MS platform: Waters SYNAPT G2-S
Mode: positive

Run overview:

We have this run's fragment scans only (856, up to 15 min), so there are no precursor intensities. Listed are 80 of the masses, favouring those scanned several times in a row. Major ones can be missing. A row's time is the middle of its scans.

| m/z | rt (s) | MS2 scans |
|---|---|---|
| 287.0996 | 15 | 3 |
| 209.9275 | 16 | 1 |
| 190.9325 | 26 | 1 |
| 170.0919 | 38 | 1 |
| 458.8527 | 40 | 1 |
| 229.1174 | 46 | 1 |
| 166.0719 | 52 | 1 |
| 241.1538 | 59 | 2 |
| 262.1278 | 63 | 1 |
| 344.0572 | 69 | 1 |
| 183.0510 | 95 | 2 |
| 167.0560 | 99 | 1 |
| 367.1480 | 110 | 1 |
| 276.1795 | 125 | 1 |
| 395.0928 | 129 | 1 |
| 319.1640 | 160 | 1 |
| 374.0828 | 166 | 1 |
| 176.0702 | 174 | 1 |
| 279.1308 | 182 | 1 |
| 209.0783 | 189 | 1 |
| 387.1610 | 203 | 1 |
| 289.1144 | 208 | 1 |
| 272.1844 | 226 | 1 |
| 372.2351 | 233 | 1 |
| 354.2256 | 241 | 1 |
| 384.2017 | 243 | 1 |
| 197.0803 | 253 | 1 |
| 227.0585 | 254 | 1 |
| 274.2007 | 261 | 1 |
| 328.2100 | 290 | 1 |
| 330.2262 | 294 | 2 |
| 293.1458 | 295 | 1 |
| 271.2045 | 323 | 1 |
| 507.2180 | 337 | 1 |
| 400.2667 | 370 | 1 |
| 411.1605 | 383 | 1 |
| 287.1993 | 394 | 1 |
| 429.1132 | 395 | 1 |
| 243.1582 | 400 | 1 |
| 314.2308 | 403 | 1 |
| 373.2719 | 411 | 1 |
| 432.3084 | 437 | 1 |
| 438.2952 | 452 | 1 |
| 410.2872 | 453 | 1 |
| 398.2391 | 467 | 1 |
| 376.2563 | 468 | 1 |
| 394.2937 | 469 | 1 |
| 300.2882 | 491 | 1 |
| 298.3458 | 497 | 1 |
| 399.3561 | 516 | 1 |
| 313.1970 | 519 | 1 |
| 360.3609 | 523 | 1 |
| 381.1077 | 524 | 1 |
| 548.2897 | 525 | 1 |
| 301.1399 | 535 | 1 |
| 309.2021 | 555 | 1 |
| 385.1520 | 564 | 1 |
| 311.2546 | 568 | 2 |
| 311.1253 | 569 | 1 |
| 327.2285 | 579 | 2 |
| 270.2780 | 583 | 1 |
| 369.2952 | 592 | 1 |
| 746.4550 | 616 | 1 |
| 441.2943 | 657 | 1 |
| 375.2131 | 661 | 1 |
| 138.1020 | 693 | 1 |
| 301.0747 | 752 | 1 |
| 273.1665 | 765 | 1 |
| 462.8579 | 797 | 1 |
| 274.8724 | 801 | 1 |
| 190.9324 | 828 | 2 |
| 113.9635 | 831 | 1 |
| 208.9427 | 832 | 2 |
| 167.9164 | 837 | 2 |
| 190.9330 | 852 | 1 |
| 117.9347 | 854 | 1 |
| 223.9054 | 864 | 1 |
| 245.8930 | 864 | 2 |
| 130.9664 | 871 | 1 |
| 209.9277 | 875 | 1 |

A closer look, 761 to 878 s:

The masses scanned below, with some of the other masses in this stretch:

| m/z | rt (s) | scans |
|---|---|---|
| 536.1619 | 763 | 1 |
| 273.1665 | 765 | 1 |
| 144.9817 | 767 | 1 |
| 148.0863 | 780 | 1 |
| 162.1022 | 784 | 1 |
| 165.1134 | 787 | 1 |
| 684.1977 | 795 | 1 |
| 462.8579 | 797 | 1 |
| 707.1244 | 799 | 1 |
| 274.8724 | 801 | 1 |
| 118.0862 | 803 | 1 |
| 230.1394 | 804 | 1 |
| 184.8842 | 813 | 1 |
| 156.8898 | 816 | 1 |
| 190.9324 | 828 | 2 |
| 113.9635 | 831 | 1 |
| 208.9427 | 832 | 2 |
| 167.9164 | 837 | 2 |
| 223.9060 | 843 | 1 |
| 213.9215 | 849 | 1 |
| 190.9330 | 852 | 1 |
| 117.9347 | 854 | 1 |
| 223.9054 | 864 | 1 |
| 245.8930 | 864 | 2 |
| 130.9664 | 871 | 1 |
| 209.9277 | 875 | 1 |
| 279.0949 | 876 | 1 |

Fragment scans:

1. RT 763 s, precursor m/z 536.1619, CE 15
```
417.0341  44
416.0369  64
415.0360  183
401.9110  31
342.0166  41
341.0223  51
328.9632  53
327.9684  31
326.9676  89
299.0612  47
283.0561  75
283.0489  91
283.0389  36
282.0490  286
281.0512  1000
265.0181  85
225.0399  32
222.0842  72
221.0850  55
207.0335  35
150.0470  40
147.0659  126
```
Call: Reads as siloxane background ion.

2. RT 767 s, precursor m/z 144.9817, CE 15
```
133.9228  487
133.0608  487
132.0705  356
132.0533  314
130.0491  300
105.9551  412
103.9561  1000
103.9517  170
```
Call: Best ion formula, uncertain: C5H2N2NaS+. A better scan would help confirm this. Much of the strong signal is not assigned to this ion.

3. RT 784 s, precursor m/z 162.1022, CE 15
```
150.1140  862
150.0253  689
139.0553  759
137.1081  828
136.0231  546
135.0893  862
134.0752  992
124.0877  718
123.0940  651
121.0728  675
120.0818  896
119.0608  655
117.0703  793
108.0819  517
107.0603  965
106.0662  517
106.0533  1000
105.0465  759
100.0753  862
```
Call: Best ion formula, uncertain: C9H12N3+. A better scan would help confirm this. Much of the strong signal is not assigned to this ion. The spectrum may be mixed.

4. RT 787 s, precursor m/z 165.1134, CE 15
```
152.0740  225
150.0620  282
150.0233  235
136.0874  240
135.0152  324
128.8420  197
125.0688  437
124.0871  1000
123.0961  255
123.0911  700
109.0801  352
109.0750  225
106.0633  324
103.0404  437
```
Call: Best ion formula, uncertain: C8H13N4+. A better scan would help confirm this. The spectrum may be mixed.

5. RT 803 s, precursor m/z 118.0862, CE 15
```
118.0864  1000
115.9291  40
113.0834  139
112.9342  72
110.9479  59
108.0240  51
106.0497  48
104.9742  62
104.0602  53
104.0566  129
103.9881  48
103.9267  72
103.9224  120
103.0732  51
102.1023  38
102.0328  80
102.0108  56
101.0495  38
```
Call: Best ion formula, uncertain: C5H12NO2+. A better scan would help confirm this.

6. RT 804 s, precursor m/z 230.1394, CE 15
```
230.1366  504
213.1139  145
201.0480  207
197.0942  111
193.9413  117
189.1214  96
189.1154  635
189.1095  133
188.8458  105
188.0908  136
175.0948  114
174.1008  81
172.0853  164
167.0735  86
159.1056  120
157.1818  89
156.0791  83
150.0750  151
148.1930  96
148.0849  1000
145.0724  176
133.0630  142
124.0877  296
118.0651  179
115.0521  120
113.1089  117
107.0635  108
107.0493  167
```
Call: Mass differences fit NH3 to 213.1139. No formula scored well. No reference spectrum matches.

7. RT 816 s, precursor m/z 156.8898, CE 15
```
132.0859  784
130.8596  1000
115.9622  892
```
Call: Reads as inorganic or metal-containing ion. A better scan would help confirm this. The spectrum may be mixed.

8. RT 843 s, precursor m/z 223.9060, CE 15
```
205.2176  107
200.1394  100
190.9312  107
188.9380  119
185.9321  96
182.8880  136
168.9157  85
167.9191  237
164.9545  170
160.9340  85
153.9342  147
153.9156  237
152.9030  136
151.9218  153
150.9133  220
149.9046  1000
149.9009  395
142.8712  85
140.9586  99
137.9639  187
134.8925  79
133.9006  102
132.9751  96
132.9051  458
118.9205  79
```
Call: Reads as inorganic or metal-containing ion. A better scan would help confirm this.

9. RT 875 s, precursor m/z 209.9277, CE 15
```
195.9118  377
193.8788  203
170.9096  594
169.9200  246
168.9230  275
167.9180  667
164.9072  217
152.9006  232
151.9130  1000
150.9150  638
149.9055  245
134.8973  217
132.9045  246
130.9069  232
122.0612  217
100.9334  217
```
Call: Reads as inorganic or metal-containing ion. A better scan would help confirm this.

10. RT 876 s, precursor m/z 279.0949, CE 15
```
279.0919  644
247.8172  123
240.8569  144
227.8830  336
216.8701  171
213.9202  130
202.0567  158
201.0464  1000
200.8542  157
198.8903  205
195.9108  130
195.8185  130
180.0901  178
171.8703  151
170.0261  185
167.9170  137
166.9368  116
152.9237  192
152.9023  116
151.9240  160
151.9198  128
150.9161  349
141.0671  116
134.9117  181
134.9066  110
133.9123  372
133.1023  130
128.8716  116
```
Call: Tentatively Triphenylphosphine oxide, O=P(c1ccccc1)(c1ccccc1)c1ccccc1 (C18H15OP, [M+H]+). Much of the strong signal is not assigned to this ion.

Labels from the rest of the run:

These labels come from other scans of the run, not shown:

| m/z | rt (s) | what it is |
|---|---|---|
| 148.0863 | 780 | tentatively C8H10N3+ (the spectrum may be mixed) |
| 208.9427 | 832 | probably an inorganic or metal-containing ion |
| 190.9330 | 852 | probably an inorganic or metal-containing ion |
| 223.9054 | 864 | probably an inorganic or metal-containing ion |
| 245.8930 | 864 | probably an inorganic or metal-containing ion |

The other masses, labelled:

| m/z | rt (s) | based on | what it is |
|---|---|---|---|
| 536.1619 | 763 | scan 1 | probably a siloxane background ion |
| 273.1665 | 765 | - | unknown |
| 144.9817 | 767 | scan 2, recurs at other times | tentatively C5H2N2NaS+ (the spectrum may be mixed) (perhaps background, or a peak's tail) |
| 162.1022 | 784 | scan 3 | tentatively C9H12N3+ (the spectrum may be mixed) |
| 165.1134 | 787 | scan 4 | tentatively C8H13N4+ (the spectrum may be mixed) |
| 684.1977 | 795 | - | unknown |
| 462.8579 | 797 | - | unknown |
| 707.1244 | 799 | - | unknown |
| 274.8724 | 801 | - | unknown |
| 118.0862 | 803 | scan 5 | tentatively C5H12NO2+ |
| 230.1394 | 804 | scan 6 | unknown |
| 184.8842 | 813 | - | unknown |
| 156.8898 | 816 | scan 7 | probably an inorganic or metal-containing ion |
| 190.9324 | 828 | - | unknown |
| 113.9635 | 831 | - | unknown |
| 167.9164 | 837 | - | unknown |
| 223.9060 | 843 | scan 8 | probably an inorganic or metal-containing ion |
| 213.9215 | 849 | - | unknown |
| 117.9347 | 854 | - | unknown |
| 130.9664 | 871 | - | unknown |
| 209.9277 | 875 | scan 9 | probably an inorganic or metal-containing ion |
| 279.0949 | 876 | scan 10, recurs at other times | tentatively Triphenylphosphine oxide, C18H15OP [M+H]+ (the spectrum may be mixed), usually a lab contaminant (perhaps background, or a peak's tail) |